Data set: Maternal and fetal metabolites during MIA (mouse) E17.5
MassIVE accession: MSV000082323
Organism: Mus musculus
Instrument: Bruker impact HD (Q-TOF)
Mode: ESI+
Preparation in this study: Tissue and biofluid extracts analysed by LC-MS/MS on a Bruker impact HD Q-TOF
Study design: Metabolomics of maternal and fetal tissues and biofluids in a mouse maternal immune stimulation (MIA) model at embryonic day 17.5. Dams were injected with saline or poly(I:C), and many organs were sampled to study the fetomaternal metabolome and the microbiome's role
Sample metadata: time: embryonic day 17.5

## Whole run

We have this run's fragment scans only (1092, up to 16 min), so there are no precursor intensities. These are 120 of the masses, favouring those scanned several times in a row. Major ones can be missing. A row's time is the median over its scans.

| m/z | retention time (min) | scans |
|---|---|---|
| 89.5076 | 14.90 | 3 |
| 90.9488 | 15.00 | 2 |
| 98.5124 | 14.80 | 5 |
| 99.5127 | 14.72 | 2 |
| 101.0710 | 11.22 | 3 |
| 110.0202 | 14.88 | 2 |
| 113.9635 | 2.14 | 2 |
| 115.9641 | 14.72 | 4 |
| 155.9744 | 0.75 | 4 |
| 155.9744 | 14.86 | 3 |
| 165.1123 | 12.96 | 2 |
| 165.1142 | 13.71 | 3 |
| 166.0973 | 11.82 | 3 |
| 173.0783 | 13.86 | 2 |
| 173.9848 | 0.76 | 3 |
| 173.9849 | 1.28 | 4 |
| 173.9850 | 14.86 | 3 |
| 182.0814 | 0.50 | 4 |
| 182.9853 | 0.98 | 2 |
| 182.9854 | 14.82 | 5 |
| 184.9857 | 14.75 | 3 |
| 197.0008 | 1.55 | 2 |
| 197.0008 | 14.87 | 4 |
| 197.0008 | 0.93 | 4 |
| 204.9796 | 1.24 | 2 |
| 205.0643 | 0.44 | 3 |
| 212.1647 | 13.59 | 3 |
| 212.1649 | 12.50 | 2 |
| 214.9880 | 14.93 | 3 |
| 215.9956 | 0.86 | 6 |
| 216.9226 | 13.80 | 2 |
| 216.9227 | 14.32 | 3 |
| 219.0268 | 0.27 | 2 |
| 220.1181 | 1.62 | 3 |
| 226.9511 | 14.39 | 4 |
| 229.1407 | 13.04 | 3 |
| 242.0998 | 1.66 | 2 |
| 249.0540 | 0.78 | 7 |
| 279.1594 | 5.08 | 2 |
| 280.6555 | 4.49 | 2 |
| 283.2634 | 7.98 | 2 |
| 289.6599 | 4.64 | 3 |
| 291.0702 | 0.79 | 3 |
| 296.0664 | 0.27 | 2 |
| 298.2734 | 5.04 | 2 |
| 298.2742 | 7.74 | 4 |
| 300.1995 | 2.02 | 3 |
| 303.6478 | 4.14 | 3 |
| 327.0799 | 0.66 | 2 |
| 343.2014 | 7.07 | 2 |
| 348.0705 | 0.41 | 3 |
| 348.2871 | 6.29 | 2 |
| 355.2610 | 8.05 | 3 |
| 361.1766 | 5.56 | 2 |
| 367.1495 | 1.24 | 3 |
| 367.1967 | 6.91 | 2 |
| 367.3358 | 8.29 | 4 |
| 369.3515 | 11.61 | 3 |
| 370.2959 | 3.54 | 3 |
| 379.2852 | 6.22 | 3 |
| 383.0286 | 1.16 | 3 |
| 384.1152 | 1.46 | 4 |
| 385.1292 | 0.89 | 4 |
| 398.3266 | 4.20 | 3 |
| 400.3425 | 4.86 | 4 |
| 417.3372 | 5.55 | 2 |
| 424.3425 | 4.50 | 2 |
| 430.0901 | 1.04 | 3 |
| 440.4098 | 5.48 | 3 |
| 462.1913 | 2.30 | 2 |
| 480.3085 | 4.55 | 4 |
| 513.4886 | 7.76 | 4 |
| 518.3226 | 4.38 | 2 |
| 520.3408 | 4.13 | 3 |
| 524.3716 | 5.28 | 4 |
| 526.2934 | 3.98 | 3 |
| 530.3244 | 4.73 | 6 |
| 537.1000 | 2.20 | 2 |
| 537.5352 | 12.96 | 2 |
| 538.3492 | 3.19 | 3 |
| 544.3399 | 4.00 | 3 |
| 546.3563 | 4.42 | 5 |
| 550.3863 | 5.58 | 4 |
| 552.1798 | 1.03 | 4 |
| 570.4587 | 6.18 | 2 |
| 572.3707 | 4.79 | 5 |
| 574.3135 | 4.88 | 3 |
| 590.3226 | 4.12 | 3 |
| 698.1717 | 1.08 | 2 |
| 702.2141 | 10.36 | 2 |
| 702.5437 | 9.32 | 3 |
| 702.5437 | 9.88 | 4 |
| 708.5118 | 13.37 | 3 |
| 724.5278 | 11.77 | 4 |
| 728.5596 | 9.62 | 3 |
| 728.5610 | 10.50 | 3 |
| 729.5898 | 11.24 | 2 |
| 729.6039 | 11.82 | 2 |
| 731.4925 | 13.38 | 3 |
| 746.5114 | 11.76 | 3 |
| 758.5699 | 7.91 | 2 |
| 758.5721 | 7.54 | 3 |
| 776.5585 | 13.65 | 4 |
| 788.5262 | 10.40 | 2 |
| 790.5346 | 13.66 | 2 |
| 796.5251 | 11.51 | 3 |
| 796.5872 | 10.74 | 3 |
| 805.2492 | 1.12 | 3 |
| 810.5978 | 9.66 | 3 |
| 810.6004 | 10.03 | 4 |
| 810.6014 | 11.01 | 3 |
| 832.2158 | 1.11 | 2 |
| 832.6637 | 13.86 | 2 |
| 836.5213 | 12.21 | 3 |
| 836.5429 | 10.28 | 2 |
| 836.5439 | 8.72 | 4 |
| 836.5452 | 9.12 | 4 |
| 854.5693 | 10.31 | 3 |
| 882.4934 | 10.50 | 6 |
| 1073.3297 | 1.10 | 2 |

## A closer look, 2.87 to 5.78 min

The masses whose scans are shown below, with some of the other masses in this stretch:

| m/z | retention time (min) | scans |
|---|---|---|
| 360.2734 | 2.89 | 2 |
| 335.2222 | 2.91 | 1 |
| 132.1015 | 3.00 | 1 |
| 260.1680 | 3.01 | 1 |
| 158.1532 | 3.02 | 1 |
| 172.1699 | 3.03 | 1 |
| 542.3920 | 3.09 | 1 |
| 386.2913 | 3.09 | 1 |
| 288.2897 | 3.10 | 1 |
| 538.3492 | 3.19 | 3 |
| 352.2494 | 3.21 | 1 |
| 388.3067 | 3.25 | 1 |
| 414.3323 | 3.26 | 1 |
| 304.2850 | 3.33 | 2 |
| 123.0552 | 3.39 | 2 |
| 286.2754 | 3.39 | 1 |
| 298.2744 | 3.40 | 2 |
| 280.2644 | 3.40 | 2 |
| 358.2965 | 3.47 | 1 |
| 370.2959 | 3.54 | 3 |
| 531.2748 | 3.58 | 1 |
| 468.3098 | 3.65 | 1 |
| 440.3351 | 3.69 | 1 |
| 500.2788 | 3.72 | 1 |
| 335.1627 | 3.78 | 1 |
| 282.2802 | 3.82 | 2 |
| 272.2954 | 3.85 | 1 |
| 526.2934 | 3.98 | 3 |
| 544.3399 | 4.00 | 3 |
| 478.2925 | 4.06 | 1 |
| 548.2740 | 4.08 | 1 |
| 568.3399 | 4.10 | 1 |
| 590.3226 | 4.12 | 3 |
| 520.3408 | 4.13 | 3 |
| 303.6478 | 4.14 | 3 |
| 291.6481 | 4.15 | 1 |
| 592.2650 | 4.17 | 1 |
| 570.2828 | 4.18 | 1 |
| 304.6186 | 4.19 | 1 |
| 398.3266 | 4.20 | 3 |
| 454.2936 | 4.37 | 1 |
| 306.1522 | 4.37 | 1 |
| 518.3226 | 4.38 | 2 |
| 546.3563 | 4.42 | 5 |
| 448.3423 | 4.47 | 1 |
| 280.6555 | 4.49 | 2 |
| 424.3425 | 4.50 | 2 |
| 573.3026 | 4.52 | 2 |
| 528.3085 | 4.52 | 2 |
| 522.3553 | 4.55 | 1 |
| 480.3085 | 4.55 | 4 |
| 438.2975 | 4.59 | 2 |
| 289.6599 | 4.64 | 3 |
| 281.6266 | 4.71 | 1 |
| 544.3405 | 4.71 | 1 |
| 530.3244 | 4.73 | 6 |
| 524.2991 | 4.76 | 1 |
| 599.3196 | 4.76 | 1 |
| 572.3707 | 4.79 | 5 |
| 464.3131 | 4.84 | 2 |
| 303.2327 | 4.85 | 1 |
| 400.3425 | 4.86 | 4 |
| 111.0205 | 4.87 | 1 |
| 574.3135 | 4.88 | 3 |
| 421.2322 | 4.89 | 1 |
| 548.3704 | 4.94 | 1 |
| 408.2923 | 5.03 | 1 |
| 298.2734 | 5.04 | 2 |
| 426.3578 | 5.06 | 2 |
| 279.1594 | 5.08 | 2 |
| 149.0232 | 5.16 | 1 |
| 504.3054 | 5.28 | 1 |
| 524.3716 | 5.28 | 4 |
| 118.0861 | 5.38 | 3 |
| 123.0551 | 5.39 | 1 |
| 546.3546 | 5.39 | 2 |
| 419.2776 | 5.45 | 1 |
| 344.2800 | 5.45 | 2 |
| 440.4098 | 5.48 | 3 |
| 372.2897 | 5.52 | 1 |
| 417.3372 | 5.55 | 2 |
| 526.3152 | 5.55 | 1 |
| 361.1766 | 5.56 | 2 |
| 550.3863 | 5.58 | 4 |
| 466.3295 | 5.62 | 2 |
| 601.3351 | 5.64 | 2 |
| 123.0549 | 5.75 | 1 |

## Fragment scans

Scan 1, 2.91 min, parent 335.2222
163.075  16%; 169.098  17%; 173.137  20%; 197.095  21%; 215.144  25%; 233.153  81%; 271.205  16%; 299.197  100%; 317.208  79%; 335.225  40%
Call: Ion formula C20H31O4+; adduct and structure open.

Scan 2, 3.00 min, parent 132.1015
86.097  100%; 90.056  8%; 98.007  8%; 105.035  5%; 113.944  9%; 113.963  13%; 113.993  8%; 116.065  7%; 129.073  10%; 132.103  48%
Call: Best ion formula, uncertain: C6H14NO2+. Estimated probability 0.62.
Peak formulas, by exact mass: 86.097 C5H12N+ (loss of CH2O2) | 132.103 precursor

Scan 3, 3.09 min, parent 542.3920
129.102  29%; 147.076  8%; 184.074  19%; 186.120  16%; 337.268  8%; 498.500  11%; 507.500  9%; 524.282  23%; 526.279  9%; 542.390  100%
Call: Low-mass fragments fit 147.076 C5H11N2O3+, 129.102 C6H13N2O+. Formula: undetermined. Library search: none.

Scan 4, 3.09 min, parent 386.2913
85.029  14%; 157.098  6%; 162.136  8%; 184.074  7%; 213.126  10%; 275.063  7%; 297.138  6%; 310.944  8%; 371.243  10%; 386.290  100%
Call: Low-mass fragments fit 85.029 C4H5O2+. Formula: undetermined. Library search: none.

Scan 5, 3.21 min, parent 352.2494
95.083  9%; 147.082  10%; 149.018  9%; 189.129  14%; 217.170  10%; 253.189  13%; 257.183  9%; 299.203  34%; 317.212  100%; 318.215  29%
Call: Best ion formula, uncertain: C20H34NO4+. This spectrum alone may not be enough to confirm it.

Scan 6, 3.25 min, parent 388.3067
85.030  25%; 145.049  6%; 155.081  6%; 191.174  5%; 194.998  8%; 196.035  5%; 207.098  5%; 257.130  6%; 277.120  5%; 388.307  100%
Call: Low-mass fragments fit 155.081 C7H11N2O2+, 145.049 C6H9O4+. Formula: undetermined. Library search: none.

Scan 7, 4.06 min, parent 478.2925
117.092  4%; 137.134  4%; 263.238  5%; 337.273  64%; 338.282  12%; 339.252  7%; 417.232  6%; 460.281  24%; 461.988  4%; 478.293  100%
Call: Fragments are those of a lysophosphatidylethanolamine. Mass fits LPE 18:2, C23H44NO7P, as [M+H]+. Double-bond position and branching are not determined.
Peak formulas, by exact mass: 337.273 C21H37O3+ (loss of C2H8NO4P) | 338.282 C17H41NO3P+ (loss of C6H4O4) | 339.252 C20H35O4+ (loss of C3H10NO3P) | 460.281 C23H43NO6P+ (loss of H2O) | 478.293 precursor

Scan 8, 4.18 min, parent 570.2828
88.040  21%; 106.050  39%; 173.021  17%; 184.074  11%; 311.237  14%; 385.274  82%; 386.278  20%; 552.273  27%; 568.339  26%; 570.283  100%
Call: [M+H]+ of LPS 22:6, C28H44NO9P. Estimated probability 0.90.
Peak formulas, by exact mass: 88.040 C3H6NO2+ | 106.050 C3H8NO3+ | 173.021 C3H10O6P+ | 311.237 C22H31O+ | 385.274 C25H37O3+ (loss of C3H8NO6P) | 552.273 C28H43NO8P+ (loss of H2O) | 570.283 precursor

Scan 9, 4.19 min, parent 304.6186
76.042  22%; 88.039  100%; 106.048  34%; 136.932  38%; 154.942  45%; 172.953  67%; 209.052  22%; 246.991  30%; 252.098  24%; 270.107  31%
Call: Low-mass fragments fit 88.039 C3H6NO2+. Formula: undetermined. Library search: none.

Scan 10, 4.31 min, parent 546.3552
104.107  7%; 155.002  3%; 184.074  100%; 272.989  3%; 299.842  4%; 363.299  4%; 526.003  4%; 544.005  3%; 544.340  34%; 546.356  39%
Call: LPC 20:3, C28H52NO7P, [M+H]+; lysophosphatidylcholine by its class-specific fragments.
Peak formulas, by exact mass: 104.107 C5H14NO+ | 184.074 C5H15NO4P+ | 546.356 precursor

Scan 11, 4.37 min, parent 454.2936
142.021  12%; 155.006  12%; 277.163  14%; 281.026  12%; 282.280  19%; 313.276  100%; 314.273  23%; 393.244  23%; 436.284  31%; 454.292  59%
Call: Ion formula C21H45NO7P+; adduct and structure open. This scan alone may not settle the call.

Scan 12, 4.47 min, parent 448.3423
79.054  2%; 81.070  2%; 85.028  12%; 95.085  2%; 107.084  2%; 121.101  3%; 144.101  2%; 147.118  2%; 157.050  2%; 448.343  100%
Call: C27H45NO4, [M+H]+: CAR 20:4 or an isomer (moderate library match). Compound class: acylcarnitine.
Peak formulas, by exact mass: 79.054 C6H7+ | 81.070 C6H9+ | 85.028 C4H5O2+ | 95.085 C7H11+ | 121.101 C9H13+ | 144.101 C7H14NO2+ | 147.118 C11H15+ | 157.050 C7H9O4+ | 448.343 precursor

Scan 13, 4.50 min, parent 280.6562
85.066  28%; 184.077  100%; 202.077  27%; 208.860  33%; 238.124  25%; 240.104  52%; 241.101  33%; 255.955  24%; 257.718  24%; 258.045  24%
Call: Formula: undetermined. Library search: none.

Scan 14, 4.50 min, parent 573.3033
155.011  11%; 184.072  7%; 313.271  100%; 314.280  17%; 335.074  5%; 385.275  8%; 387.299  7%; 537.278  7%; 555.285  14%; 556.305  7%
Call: Ion formula C25H50O12P+; adduct and structure open. This scan alone may not settle the call.

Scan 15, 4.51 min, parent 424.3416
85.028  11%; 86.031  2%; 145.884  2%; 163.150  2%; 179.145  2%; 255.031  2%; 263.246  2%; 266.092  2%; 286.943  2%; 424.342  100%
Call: Ion formula C25H46NO4+; adduct and structure open. This scan alone may not settle the call.

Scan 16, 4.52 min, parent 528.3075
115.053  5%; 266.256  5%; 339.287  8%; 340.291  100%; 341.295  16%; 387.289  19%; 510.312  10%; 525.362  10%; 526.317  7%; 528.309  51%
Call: Best ion formula, uncertain: C27H47NO7P+. This scan alone may not settle the call.

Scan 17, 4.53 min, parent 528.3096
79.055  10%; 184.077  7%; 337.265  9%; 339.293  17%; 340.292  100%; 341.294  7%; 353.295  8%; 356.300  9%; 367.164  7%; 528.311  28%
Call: Best ion formula, uncertain: C27H47NO7P+. This scan alone may not settle the call.

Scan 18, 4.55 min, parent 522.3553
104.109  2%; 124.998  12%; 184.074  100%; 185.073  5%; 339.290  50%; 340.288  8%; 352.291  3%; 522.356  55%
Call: Ion formula C26H53NO7P+; adduct and structure open. Estimated probability 1.00. Class: Glycerophospholipids.
Peak formulas, by exact mass: 184.074 C5H15NO4P+ | 339.290 C21H39O3+ (loss of C5H14NO4P) | 522.356 precursor

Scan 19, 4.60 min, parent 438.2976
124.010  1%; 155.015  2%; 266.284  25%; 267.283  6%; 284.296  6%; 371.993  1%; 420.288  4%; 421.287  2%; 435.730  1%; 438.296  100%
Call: A weak lead: LPE O-16:1, C21H44NO6P, [M+H]+. This scan alone may not settle the call. Estimated probability 0.54.
Peak formulas, by exact mass: 266.284 C18H36N+ (loss of C3H9O6P) | 438.296 precursor

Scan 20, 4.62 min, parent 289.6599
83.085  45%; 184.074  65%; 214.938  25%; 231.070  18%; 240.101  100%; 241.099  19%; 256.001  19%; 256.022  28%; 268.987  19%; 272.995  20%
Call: Low-mass fragments fit 83.085 C6H11+. Formula: undetermined. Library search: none.

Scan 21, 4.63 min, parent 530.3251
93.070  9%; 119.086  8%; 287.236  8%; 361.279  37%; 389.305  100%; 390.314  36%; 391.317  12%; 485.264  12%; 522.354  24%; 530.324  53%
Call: Best ion formula, uncertain: C27H49NO7P+. Estimated probability 0.79. Class: Glycerophospholipids.
Peak formulas, by exact mass: 93.070 C7H9+ | 119.086 C9H11+ | 287.236 C20H31O+ | 389.305 C25H41O3+ (loss of C2H8NO4P) | 485.264 C25H42O7P+ (loss of C2H7N) | 530.324 precursor

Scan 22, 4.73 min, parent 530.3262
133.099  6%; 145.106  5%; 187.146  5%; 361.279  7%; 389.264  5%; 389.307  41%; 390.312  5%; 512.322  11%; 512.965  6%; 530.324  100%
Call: Ion formula C27H49NO7P+; adduct and structure open. This scan alone may not settle the call.

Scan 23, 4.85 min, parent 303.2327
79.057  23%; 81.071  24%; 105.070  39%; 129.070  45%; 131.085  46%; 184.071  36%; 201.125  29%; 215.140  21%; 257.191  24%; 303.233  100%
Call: Precursor loses C2H6O to 257.191. Low-mass fragments fit 131.085 C10H11+, 129.070 C10H9+. Formula: undetermined. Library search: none.

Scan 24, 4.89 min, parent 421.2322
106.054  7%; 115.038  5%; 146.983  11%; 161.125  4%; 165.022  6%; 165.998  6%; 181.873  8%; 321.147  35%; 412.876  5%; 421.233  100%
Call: Best ion formula, uncertain: C18H39NaO7P+.

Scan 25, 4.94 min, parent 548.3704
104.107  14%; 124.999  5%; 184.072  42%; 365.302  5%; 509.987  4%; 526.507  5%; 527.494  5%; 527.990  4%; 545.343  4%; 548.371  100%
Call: [M+H]+ of LPC 20:2, C28H54NO7P (rule-based lipid annotation).
Peak formulas, by exact mass: 104.107 C5H14NO+ | 124.999 C2H6O4P+ | 184.072 C5H15NO4P+ | 548.371 precursor

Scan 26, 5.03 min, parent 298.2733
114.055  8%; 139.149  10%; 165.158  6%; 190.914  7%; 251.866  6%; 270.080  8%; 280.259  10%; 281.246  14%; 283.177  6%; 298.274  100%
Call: Best ion formula, uncertain: C18H36NO2+.

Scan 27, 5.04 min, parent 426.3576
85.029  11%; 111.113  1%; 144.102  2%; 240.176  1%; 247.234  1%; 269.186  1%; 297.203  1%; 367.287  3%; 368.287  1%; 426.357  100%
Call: Best ion formula, uncertain: C25H48NO4+. This scan alone may not settle the call. Estimated probability 0.90.
Peak formulas, by exact mass: 85.029 C4H5O2+ | 144.102 C7H14NO2+ | 426.357 precursor

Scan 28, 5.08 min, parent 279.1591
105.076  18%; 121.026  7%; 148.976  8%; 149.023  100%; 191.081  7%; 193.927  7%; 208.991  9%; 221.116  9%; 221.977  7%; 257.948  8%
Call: Ion formula C16H23O4+; adduct and structure open. Estimated probability 1.00. Class: Benzene and substituted derivatives.
Peak formulas, by exact mass: 149.023 C8H5O3+ (loss of C8H18O)
Ranked candidates for C16H22O4 [M+H]+: Octyl hydrogen phthalate, CCCCCCCCOC(=O)c1ccccc1C(=O)O, p=0.12 | Diisobutyl phthalate, CC(C)COC(=O)c1ccccc1C(=O)OCC(C)C, p=0.09 | Dibutyl phthalate, CCCCOC(=O)c1ccccc1C(=O)OCCCC, p=0.05 | Butyl isobutyl phthalate, CCCCOC(=O)c1ccccc1C(=O)OCC(C)C, p=0.04 | something else, p=0.70

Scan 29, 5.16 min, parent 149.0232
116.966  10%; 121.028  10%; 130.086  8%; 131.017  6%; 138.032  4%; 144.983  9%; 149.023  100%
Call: Best ion formula, uncertain: C8H5O3+.

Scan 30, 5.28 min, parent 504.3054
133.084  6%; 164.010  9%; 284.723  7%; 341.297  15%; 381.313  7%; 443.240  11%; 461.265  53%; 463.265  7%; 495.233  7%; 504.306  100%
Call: A weak lead: LPE 18:0, C23H48NO7P, [M+Na]+. Estimated probability 0.57.
Peak formulas, by exact mass: 381.313 C20H46O4P+ (loss of C3H2NNaO3) | 461.265 C21H43NaO7P+ (loss of C2H5N) | 504.306 precursor

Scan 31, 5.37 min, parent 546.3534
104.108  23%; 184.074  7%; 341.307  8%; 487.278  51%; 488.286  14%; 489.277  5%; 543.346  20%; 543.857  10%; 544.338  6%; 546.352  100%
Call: Likely the lipid LPC 18:0 (C26H54NO7P, [M+Na]+). Estimated probability 0.81.
Peak formulas, by exact mass: 104.108 C5H14NO+ | 341.307 C24H39N+• | 487.278 C23H45NaO7P+ (loss of C3H9N) | 546.352 precursor

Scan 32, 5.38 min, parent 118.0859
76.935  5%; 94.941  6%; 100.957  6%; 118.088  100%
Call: Ion formula C5H12NO2+; adduct and structure open. This scan alone may not settle the call.

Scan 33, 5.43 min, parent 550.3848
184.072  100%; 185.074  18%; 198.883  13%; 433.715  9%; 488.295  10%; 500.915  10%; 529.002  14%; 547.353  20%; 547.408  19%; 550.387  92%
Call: Best ion formula, uncertain: C28H57NO7P+. This scan alone may not settle the call.

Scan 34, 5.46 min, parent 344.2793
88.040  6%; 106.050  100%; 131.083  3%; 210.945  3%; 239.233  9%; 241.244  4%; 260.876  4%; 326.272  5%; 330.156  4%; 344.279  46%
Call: Ion formula C19H38NO4+; adduct and structure open. Estimated probability 1.00. Class: Carboxylic acids and derivatives.
Peak formulas, by exact mass: 88.040 C3H6NO2+ | 106.050 C3H8NO3+ | 344.279 precursor

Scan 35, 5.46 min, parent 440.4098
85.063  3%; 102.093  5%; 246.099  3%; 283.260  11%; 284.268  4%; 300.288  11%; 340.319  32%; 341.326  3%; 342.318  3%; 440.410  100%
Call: Best ion formula, uncertain: C27H54NO3+.

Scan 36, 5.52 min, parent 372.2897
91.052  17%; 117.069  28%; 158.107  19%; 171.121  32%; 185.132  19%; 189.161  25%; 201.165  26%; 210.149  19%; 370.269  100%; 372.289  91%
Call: Best ion formula, uncertain: C24H38NO2+. Some main peaks are unassigned, so the spectrum may be mixed.

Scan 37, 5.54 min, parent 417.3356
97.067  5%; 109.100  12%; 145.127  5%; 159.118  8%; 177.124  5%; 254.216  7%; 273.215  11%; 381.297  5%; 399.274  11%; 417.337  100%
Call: Formula: undetermined. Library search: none.

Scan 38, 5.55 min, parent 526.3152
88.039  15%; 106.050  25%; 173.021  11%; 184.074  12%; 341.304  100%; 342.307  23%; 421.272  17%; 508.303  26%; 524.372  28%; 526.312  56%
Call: A weak lead: LPS 18:0, C24H48NO9P, [M+H]+. Estimated probability 0.56.
Peak formulas, by exact mass: 88.039 C3H6NO2+ | 106.050 C3H8NO3+ | 173.021 C3H10O6P+ | 184.074 C5H15NO4P+ | 341.304 C21H41O3+ (loss of C3H8NO6P) | 421.272 C21H42O6P+ (loss of C3H7NO3) | 508.303 C24H47NO8P+ (loss of H2O) | 526.312 precursor

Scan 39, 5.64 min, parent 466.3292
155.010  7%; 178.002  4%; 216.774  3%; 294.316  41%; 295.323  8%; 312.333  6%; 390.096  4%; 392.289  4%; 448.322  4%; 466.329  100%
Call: A weak lead: LPE O-18:1, C23H48NO6P, [M+H]+. Estimated probability 0.58.
Peak formulas, by exact mass: 155.010 C3H8O5P+ | 294.316 C20H40N+ (loss of C3H9O6P) | 466.329 precursor

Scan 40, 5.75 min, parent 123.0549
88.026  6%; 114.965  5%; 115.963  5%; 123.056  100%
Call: Best ion formula, uncertain: C6H7N2O+. This scan alone may not settle the call.

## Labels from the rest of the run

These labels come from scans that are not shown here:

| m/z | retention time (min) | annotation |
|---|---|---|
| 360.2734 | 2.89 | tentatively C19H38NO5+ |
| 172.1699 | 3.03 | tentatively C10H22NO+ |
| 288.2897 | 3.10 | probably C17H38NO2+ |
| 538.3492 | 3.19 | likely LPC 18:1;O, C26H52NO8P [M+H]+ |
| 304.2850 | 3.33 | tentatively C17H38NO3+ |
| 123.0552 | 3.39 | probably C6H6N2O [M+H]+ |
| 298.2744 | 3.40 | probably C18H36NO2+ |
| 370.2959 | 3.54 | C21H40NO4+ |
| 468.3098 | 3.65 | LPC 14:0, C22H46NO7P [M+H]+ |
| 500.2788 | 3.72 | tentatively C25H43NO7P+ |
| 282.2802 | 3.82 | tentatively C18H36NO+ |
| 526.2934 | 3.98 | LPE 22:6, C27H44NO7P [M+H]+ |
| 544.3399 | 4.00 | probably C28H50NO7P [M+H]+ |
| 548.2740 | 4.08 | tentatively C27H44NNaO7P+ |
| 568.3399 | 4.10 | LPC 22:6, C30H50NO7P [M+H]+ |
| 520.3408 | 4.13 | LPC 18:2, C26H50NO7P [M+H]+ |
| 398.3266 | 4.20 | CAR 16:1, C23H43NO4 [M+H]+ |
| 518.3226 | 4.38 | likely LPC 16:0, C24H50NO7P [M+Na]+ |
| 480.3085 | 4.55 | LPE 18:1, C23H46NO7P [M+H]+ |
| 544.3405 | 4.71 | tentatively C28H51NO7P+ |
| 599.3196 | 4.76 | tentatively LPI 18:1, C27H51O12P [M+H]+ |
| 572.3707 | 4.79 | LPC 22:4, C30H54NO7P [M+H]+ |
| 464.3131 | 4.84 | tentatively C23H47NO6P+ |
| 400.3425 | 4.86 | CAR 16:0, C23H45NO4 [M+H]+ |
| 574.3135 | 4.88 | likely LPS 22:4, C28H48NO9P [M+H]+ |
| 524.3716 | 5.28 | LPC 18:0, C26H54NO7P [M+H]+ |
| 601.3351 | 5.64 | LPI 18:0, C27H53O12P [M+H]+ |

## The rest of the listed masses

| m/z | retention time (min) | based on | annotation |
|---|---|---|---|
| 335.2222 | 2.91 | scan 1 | probably C20H31O4+ |
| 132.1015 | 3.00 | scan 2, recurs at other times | tentatively C6H14NO2+ (perhaps background, or a peak's tail) |
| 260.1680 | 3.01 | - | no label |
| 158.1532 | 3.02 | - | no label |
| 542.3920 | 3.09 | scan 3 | no label |
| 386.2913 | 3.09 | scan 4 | no label |
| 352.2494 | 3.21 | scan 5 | tentatively C20H34NO4+ |
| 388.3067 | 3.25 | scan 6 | no label |
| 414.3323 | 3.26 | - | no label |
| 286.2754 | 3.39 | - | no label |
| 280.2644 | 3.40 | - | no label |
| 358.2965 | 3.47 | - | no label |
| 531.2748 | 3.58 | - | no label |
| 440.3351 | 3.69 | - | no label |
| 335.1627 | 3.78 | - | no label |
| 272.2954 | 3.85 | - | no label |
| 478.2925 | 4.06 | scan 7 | LPE 18:2, C23H44NO7P [M+H]+ |
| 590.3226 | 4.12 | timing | probably [M+Na]+ of the molecule that gives 568.3399 (LPC 22:6) |
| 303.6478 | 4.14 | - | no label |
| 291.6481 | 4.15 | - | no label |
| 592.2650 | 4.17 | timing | probably [M+Na]+ of the molecule that gives 570.2828 (LPS 22:6) |
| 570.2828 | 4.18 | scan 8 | LPS 22:6, C28H44NO9P [M+H]+ |
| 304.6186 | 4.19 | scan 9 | no label |
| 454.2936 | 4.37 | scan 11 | probably C21H45NO7P+ |
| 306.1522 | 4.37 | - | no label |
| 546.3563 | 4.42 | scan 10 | LPC 20:3, C28H52NO7P [M+H]+ |
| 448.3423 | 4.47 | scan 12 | tentatively CAR 20:4 or an isomer, C27H45NO4 [M+H]+ |
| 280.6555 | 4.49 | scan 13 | no label |
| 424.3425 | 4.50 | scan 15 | probably C25H46NO4+ |
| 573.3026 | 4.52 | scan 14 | probably C25H50O12P+ |
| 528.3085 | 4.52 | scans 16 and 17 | tentatively C27H47NO7P+ |
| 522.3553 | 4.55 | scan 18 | C26H53NO7P+ |
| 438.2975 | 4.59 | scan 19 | tentatively LPE O-16:1, C21H44NO6P [M+H]+ |
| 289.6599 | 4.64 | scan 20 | no label |
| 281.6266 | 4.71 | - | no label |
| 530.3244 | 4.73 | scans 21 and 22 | tentatively C27H49NO7P+ |
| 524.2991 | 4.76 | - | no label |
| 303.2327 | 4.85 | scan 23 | no label |
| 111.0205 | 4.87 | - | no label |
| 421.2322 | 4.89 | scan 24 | tentatively C18H39NaO7P+ |
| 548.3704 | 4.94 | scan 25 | LPC 20:2, C28H54NO7P [M+H]+ |
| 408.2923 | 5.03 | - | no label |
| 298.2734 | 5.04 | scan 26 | tentatively C18H36NO2+ |
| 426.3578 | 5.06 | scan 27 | tentatively C25H48NO4+ |
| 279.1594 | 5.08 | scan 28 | C16H23O4+ |
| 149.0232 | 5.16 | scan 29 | tentatively C8H5O3+ |
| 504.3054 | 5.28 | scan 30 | tentatively LPE 18:0, C23H48NO7P [M+Na]+ |
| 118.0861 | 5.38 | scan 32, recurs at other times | probably C5H12NO2+ (perhaps background, or a peak's tail) |
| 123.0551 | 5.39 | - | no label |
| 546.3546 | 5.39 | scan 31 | likely LPC 18:0, C26H54NO7P [M+Na]+ |
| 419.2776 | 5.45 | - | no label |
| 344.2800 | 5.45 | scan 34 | C19H38NO4+ |
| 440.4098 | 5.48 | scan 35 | tentatively C27H54NO3+ |
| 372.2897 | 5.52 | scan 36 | tentatively C24H38NO2+ (the spectrum may be mixed) |
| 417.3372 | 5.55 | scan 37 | no label |
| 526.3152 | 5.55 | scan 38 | tentatively LPS 18:0, C24H48NO9P [M+H]+ |
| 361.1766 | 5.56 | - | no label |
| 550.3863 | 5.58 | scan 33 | tentatively C28H57NO7P+ |
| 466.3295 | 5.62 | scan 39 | tentatively LPE O-18:1, C23H48NO6P [M+H]+ |
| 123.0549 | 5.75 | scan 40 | tentatively C6H7N2O+ |

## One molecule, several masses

- At 4.10 min, 2 masses probably come from one molecule, LPC 22:6 (C30H50NO7P): 568.3399 [M+H]+ and 590.3226 [M+Na]+.
- At 4.18 min, 2 masses probably come from one molecule, LPS 22:6 (C28H44NO9P): 570.2828 [M+H]+ and 592.2650 [M+Na]+.